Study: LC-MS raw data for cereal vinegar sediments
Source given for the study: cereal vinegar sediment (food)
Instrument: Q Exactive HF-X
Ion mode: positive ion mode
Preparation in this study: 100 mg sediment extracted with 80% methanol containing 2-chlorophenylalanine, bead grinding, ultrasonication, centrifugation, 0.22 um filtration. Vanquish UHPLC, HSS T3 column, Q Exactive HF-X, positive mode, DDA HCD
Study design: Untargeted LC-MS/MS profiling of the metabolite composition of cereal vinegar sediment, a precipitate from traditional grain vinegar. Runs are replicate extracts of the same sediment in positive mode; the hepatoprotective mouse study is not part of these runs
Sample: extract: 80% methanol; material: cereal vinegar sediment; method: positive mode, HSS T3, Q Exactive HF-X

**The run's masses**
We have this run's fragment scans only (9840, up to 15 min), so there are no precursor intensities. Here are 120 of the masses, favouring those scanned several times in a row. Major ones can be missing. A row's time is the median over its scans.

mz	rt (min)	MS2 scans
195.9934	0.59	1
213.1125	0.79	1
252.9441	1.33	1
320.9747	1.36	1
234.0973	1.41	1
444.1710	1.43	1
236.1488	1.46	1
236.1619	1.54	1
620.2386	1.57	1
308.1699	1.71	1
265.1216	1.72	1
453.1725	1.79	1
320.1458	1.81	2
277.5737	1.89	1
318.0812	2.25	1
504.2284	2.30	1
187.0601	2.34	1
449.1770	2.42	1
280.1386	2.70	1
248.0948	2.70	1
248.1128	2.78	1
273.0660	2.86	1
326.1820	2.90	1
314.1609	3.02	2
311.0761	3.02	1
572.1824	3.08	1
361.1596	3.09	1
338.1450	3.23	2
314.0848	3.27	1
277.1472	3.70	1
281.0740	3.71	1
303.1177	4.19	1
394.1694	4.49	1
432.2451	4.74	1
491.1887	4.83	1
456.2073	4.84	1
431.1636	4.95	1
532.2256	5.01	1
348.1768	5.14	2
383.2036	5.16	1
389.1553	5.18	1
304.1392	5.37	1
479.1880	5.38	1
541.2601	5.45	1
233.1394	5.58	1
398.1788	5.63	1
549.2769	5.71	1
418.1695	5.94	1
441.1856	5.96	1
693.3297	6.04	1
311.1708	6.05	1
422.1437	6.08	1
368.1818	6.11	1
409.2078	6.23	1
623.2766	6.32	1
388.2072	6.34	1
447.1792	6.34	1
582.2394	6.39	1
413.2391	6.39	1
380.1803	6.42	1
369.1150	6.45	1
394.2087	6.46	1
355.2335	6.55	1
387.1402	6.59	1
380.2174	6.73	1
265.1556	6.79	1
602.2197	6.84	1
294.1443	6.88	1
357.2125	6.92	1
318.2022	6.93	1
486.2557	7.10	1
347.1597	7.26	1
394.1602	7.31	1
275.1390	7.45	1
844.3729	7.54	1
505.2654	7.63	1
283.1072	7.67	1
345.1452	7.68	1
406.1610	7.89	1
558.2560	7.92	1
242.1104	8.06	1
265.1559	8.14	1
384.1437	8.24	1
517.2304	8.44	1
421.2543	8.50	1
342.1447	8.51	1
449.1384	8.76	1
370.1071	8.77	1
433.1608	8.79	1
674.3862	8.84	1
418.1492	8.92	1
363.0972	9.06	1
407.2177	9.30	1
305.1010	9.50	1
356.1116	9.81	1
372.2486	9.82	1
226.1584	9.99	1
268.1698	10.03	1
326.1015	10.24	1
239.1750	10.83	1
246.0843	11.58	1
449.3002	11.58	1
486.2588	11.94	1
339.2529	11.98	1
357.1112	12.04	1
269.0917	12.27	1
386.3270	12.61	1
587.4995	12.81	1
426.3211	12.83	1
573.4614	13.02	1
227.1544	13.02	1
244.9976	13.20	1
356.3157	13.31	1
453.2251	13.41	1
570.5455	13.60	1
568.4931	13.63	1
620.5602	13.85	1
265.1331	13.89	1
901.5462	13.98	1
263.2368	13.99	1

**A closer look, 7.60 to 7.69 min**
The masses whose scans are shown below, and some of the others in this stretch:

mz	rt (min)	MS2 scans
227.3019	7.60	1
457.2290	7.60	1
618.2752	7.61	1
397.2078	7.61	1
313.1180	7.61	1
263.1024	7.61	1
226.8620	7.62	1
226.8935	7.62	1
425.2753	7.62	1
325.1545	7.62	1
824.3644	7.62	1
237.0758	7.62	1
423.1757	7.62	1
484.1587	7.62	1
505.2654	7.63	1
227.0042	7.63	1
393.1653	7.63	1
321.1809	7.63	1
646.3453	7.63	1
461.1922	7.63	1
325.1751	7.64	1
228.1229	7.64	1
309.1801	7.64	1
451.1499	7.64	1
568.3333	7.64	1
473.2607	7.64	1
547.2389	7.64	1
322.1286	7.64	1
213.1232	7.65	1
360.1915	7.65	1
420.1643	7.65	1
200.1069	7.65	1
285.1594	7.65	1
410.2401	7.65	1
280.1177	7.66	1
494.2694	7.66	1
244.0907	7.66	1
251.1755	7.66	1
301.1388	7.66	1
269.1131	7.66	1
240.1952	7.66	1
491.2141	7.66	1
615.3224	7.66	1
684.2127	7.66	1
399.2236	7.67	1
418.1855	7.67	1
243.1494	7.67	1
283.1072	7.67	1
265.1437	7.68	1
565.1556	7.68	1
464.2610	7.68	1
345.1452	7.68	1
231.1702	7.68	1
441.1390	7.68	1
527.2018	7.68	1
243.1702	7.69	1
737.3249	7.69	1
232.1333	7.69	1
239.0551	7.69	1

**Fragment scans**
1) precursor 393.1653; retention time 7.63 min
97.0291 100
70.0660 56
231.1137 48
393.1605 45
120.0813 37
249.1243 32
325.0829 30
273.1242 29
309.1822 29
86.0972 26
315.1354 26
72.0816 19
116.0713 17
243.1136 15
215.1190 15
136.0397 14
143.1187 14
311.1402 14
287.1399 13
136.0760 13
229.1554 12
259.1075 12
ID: Tentative composition C19H25N2O7+.
Annotated peaks: m/z 70.0660 C4H8N+; m/z 72.0816 C4H10N+; m/z 86.0972 C5H12N+; m/z 97.0291 C5H5O2+; m/z 116.0713 C5H10NO2+; m/z 120.0813 C8H10N+; m/z 136.0397 C7H6NO2+; m/z 136.0760 C8H10NO+; m/z 143.1187 C7H15N2O+; m/z 215.1190 C13H15N2O+; m/z 229.1554 C11H21N2O3+; m/z 231.1137 C13H15N2O2+; m/z 243.1136 C14H15N2O2+; m/z 249.1243 C13H17N2O3+; m/z 273.1242 C15H17N2O3+; m/z 287.1399 C16H19N2O3+; m/z 309.1822 C16H25N2O4+ (C3O3 lost); m/z 311.1402 C18H19N2O3+; m/z 315.1354 C17H19N2O4+ (C2H6O3 lost)

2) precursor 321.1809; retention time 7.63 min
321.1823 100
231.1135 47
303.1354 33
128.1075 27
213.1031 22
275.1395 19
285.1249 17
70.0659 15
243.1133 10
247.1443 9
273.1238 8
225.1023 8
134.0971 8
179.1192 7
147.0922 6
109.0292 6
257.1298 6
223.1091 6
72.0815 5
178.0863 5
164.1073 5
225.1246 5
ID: Likely metal adduct ion.

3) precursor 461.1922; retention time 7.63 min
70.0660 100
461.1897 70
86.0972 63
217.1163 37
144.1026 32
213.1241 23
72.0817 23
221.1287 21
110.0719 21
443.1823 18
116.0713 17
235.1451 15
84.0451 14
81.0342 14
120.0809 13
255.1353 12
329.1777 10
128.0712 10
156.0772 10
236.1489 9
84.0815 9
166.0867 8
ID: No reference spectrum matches. Formula: undetermined. By mass alone: 156.0772 C6H10N3O2+, 144.1026 C7H14NO2+, 128.0712 C6H10NO2+, 120.0809 C8H10N+, 116.0713 C5H10NO2+, 110.0719 C5H8N3+, 86.0972 C5H12N+, 84.0815 C5H10N+, 84.0451 C4H6NO+, 81.0342 C5H5O+, 70.0660 C4H8N+. Commonly read as 110.0719 (histidine immonium), 86.0972 (leucine or isoleucine immonium), 70.0660 (proline immonium), though other structures fit.

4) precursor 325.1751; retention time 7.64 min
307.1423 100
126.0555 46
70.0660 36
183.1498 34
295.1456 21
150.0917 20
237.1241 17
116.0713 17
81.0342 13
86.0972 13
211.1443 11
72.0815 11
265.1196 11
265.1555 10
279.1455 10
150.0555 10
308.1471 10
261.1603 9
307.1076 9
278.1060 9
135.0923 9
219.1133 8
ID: Likely metal adduct ion.

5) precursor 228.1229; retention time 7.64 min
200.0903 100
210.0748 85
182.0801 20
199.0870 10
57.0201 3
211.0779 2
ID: Composition C11H18NO4+; not identified further. This ion alone may not settle the call.

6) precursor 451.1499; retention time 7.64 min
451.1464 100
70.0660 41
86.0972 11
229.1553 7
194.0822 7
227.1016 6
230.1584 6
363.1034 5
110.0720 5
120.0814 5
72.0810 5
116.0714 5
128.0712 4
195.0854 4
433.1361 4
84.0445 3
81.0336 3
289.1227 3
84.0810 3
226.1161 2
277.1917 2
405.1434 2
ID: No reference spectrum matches. Formula candidates: C19H28N2NaO7S+, score 0.12. By mass alone: 128.0712 C6H10NO2+, 120.0814 C8H10N+, 116.0714 C5H10NO2+, 110.0720 C5H8N3+, 86.0972 C5H12N+, 84.0810 C5H10N+, 84.0445 C4H6NO+, 81.0336 C5H5O+, 72.0810 C4H10N+, 70.0660 C4H8N+. Commonly read as 86.0972 (leucine or isoleucine immonium), 70.0660 (proline immonium), though other structures fit.

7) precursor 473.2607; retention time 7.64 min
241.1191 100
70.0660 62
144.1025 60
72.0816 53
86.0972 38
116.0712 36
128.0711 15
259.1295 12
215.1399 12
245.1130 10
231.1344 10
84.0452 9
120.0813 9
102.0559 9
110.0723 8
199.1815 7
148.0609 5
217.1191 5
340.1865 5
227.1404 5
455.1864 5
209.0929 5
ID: C21H37N4O8+; most likely C21H36N4O8 as [M+H]+. No structure assigned.
Annotated peaks: m/z 70.0660 C4H8N+; m/z 72.0816 C4H10N+; m/z 84.0452 C4H6NO+; m/z 86.0972 C5H12N+; m/z 102.0559 C4H8NO2+; m/z 110.0723 C5H8N3+; m/z 116.0712 C5H10NO2+; m/z 120.0813 C8H10N+; m/z 128.0711 C6H10NO2+; m/z 144.1025 C7H14NO2+; m/z 148.0609 C5H10NO4+; m/z 199.1815 C11H23N2O+; m/z 209.0929 C10H13N2O3+; m/z 215.1399 C10H19N2O3+; m/z 217.1191 C9H17N2O4+; m/z 227.1404 C11H19N2O3+; m/z 231.1344 C10H19N2O4+; m/z 241.1191 C11H17N2O4+; m/z 259.1295 C11H19N2O5+

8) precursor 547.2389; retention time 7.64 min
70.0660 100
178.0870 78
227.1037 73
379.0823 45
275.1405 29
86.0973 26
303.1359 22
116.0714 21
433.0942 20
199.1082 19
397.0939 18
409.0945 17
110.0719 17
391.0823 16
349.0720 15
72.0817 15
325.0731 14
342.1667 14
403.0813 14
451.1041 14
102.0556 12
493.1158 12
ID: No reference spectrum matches. Formula: undetermined. By mass alone: 116.0714 C5H10NO2+, 110.0719 C5H8N3+, 102.0556 C4H8NO2+, 86.0973 C5H12N+. Commonly read as 110.0719 (histidine immonium), 86.0973 (leucine or isoleucine immonium), though other structures fit.

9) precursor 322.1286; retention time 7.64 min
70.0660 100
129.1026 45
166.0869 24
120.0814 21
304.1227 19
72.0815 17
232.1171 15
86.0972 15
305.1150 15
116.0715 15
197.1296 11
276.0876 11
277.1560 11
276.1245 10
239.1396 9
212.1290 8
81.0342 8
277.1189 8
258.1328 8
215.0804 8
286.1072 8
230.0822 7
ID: C16H20NO6+; most likely C16H19NO6 as [M+H]+. No structure assigned.
Annotated peaks: m/z 70.0660 C4H8N+; m/z 72.0815 C4H10N+; m/z 81.0342 C5H5O+; m/z 86.0972 C5H12N+; m/z 116.0715 C5H10NO2+; m/z 120.0814 C8H10N+; m/z 166.0869 C9H12NO2+; m/z 230.0822 C13H12NO3+ (C3H8O3 lost); m/z 276.0876 C14H14NO5+ (C2H6O lost); m/z 276.1245 C15H18NO4+ (CH2O2 lost)

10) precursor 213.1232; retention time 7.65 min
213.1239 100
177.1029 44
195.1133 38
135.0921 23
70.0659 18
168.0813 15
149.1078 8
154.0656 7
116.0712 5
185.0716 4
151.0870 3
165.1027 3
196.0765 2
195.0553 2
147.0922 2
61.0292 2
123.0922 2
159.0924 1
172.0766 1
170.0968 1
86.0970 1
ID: Composition C10H17N2O3+; not identified further. Possibly formed in the source.
Annotated peaks: m/z 61.0292 C2H5O2+; m/z 70.0659 C4H8N+; m/z 116.0712 C5H10NO2+ (C5H7NO lost); m/z 135.0921 C8H11N2+ (C2H6O3 lost); m/z 147.0922 C9H11N2+; m/z 149.1078 C9H13N2+ (CH2O2 + H2O lost); m/z 151.0870 C8H11N2O+ (C2H6O2 lost); m/z 165.1027 C9H13N2O+ (CH4O2 lost); m/z 177.1029 C10H13N2O+ (2 H2O lost); m/z 195.1133 C10H15N2O2+ (H2O lost); m/z 213.1239 precursor

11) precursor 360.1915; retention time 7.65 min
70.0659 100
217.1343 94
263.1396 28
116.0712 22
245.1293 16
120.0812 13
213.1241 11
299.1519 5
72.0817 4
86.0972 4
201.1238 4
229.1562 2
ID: [M+H]+ of C19H25N3O4; probably Pro-Phe-Pro, O=C(NC(Cc1ccccc1)C(=O)N1CCCC1C(=O)O)C1CCCN1 or a near isomer. Class: Polypeptides.
Annotated peaks: m/z 70.0659 C4H8N+; m/z 72.0817 C4H10N+; m/z 116.0712 C5H10NO2+; m/z 120.0812 C8H10N+; m/z 213.1241 C10H17N2O3+; m/z 217.1343 C13H17N2O+; m/z 245.1293 C14H17N2O2+; m/z 263.1396 C14H19N2O3+ (C5H7NO lost)

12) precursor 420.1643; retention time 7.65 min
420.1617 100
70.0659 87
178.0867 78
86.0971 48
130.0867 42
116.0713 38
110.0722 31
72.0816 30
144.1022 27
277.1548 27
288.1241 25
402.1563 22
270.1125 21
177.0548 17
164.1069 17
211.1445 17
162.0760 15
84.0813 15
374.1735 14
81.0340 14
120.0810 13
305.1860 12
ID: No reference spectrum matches. Formula: undetermined. Precursor loses H2O to 402.1563, C5H8O4 to 288.1241. By mass alone: 144.1022 C7H14NO2+, 130.0867 C6H12NO2+, 120.0810 C8H10N+, 116.0713 C5H10NO2+, 110.0722 C5H8N3+, 86.0971 C5H12N+, 84.0813 C5H10N+, 81.0340 C5H5O+, 72.0816 C4H10N+, 70.0659 C4H8N+. Commonly read as 110.0722 (histidine immonium), 86.0971 (leucine or isoleucine immonium), 84.0813 (lysine or pipecolate immonium), though other structures fit.

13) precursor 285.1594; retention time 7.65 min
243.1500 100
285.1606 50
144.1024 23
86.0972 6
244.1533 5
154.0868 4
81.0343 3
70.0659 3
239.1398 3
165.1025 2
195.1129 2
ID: C17H21N2O2+; most likely C17H20N2O2 as [M+H]+. No structure assigned.
Annotated peaks: m/z 86.0972 C5H12N+; m/z 144.1024 C7H14NO2+; m/z 154.0868 C8H12NO2+; m/z 243.1500 C15H19N2O+ (C2H2O lost); m/z 285.1606 precursor

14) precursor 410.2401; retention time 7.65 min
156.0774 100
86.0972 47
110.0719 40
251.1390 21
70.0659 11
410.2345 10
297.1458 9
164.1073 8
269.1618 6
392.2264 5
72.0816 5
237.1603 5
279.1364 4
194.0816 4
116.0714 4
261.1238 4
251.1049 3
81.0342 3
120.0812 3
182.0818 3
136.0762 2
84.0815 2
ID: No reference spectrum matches. Formula candidates: C19H32N5O5+, score 0.75. The first would be C19H31N5O5 as [M+H]+. Under C19H32N5O5+: peaks explained: 297.1458 C14H21N2O5+, 269.1618 C12H21N4O3+, 237.1603 C13H21N2O2+, 164.1073 C10H14NO+, 156.0774 C6H10N3O2+, 110.0719 C5H8N3+, 86.0972 C5H12N+, 72.0816 C4H10N+, 70.0659 C4H8N+.

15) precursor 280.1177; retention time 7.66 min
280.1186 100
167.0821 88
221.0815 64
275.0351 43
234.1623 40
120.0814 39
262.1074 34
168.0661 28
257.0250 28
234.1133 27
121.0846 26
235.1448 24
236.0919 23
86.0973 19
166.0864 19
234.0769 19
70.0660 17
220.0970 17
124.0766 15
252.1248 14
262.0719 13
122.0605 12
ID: Composition C14H18NO5+; not identified further.
Annotated peaks: m/z 70.0660 C4H8N+; m/z 86.0973 C5H12N+; m/z 120.0814 C8H10N+; m/z 122.0605 C7H8NO+; m/z 124.0766 C7H10NO+; m/z 166.0864 C9H12NO2+; m/z 168.0661 C8H10NO3+; m/z 220.0970 C12H14NO3+ (C2H4O2 lost); m/z 221.0815 C12H13O4+ (C2H5NO lost); m/z 234.0769 C12H12NO4+ (C2H6O lost); m/z 234.1133 C13H16NO3+ (CH2O2 lost); m/z 236.0919 C12H14NO4+ (C2H4O lost); m/z 252.1248 C13H18NO4+ (CO lost); m/z 280.1186 precursor

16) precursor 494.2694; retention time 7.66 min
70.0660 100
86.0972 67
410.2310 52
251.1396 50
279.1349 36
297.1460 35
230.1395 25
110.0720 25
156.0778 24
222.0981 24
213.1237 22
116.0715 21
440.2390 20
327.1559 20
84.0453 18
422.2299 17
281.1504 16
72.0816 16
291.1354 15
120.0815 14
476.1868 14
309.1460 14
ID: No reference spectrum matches. Formula: undetermined. Precursor loses 3 H2O to 440.2390. By mass alone: 156.0778 C6H10N3O2+, 120.0815 C8H10N+, 116.0715 C5H10NO2+, 110.0720 C5H8N3+, 86.0972 C5H12N+, 84.0453 C4H6NO+, 72.0816 C4H10N+, 70.0660 C4H8N+. Commonly read as 110.0720 (histidine immonium), 86.0972 (leucine or isoleucine immonium), 84.0453 (glutamate or glutamine fragment), though other structures fit.

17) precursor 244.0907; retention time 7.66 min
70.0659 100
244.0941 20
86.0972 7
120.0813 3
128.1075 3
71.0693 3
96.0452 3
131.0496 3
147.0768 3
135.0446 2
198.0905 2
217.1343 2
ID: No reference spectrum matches. Formula candidates: C13H14N3S+, score 0.08.

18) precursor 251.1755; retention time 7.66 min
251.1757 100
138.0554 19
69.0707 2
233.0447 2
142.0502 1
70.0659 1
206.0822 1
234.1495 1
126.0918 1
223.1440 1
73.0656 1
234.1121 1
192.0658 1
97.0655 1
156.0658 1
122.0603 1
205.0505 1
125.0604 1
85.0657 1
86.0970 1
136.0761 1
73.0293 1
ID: Tentative composition C14H23N2O2+.
Annotated peaks: m/z 69.0707 C5H9+; m/z 70.0659 C4H8N+; m/z 73.0656 C4H9O+; m/z 97.0655 C6H9O+; m/z 122.0603 C7H8NO+; m/z 126.0918 C7H12NO+; m/z 138.0554 C7H8NO2+; m/z 234.1495 C14H20NO2+ (NH3 lost); m/z 251.1757 precursor

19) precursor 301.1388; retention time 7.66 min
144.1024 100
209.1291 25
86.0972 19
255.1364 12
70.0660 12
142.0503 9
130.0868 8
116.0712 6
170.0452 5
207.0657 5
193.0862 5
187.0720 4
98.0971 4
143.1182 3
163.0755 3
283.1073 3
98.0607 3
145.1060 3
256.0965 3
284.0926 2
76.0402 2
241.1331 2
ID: Tentative composition C13H21N2O6+. This ion alone may not settle the call.
Annotated peaks: m/z 70.0660 C4H8N+; m/z 86.0972 C5H12N+; m/z 98.0971 C6H12N+; m/z 116.0712 C5H10NO2+; m/z 130.0868 C6H12NO2+; m/z 142.0503 C6H8NO3+; m/z 144.1024 C7H14NO2+; m/z 170.0452 C7H8NO4+; m/z 187.0720 C7H11N2O4+; m/z 193.0862 C11H13O3+; m/z 207.0657 C11H11O4+; m/z 209.1291 C11H17N2O2+ (C2H4O4 lost)

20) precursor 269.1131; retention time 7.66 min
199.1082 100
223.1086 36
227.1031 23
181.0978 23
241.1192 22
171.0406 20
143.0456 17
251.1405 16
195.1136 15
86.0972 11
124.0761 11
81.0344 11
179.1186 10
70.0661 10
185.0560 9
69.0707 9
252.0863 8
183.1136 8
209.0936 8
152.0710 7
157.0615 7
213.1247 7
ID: Composition C12H17N2O5+; not identified further.
Annotated peaks: m/z 69.0707 C5H9+; m/z 70.0661 C4H8N+; m/z 81.0344 C5H5O+; m/z 86.0972 C5H12N+; m/z 124.0761 C7H10NO+; m/z 143.0456 C5H7N2O3+; m/z 152.0710 C8H10NO2+; m/z 157.0615 C6H9N2O3+; m/z 171.0406 C6H7N2O4+ (C6H10O lost); m/z 179.1186 C10H15N2O+ (C2H2O4 lost); m/z 181.0978 C9H13N2O2+ (C3H4O3 lost); m/z 183.1136 C9H15N2O2+ (C3H2O3 lost); m/z 185.0560 C7H9N2O4+ (C5H8O lost); m/z 195.1136 C10H15N2O2+ (C2H2O3 lost); m/z 199.1082 C9H15N2O3+ (C3H2O2 lost); m/z 209.0936 C10H13N2O3+ (C2H4O2 lost); m/z 213.1247 C10H17N2O3+ (C2O2 lost); m/z 223.1086 C11H15N2O3+ (CH2O2 lost); m/z 227.1031 C10H15N2O4+ (C2H2O lost); m/z 241.1192 C11H17N2O4+ (CO lost)

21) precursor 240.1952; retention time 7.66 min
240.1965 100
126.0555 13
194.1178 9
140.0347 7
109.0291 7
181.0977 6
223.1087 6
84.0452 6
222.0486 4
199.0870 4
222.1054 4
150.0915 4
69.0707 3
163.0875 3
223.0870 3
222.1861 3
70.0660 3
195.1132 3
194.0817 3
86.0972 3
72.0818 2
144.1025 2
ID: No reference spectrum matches. Formula: undetermined. Precursor loses H2O to 222.1861. By mass alone: 144.1025 C7H14NO2+, 126.0555 C6H8NO2+, 86.0972 C5H12N+, 84.0452 C4H6NO+, 70.0660 C4H8N+, 69.0707 C5H9+. Commonly read as 86.0972 (leucine or isoleucine immonium), 84.0452 (glutamate or glutamine fragment), 70.0660 (proline immonium), though other structures fit.

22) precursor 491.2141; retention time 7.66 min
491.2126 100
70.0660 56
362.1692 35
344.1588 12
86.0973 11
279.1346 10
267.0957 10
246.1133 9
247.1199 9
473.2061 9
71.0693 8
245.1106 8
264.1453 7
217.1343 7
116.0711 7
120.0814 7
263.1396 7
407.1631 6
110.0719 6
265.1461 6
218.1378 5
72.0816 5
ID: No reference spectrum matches. Formula candidates: C23H31N4O8+, score 0.17. Precursor loses H2O to 473.2061. By mass alone: 120.0814 C8H10N+, 116.0711 C5H10NO2+, 110.0719 C5H8N3+, 86.0973 C5H12N+, 72.0816 C4H10N+, 70.0660 C4H8N+. Commonly read as 86.0973 (leucine or isoleucine immonium), 70.0660 (proline immonium), though other structures fit.

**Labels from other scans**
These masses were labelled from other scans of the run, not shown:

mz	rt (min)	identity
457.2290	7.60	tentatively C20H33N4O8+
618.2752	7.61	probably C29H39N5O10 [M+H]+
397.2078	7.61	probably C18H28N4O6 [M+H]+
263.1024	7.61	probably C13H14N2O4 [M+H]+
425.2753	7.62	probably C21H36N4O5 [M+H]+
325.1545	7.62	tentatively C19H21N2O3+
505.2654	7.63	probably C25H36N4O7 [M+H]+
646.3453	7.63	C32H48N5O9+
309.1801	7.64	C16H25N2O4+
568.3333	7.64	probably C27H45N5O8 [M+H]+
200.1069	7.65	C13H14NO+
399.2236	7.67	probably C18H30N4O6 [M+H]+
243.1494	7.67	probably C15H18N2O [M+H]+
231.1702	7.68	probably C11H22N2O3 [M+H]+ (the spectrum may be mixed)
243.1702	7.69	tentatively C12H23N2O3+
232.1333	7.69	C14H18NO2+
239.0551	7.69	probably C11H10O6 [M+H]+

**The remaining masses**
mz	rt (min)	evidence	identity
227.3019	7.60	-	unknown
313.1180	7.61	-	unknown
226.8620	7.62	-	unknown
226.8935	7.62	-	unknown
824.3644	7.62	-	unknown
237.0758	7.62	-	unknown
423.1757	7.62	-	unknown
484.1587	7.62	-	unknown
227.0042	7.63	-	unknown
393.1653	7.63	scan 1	tentatively C19H25N2O7+
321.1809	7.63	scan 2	probably a metal adduct ion
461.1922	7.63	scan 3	unknown
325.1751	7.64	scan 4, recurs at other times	probably a metal adduct ion (perhaps background, or a peak's tail)
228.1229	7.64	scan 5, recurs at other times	probably C11H18NO4+ (perhaps background, or a peak's tail)
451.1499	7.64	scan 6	unknown
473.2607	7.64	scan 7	probably C21H36N4O8 [M+H]+
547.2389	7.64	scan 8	unknown
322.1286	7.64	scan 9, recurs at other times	probably C16H19NO6 [M+H]+ (perhaps background, or a peak's tail)
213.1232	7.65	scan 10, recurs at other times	C10H17N2O3+ (perhaps background, or a peak's tail)
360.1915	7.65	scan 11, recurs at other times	likely Pro-Phe-Pro or an isomer, C19H25N3O4 [M+H]+ (perhaps background, or a peak's tail)
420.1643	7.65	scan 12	unknown
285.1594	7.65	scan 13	probably C17H20N2O2 [M+H]+
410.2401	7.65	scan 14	unknown
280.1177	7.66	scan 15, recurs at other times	C14H18NO5+ (perhaps background, or a peak's tail)
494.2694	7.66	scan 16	unknown
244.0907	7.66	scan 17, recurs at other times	unknown (perhaps background, or a peak's tail)
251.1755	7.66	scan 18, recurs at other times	tentatively C14H23N2O2+ (perhaps background, or a peak's tail)
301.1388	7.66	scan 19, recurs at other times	tentatively C13H21N2O6+ (perhaps background, or a peak's tail)
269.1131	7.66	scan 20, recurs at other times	C12H17N2O5+ (perhaps background, or a peak's tail)
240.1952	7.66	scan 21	unknown
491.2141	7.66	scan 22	unknown
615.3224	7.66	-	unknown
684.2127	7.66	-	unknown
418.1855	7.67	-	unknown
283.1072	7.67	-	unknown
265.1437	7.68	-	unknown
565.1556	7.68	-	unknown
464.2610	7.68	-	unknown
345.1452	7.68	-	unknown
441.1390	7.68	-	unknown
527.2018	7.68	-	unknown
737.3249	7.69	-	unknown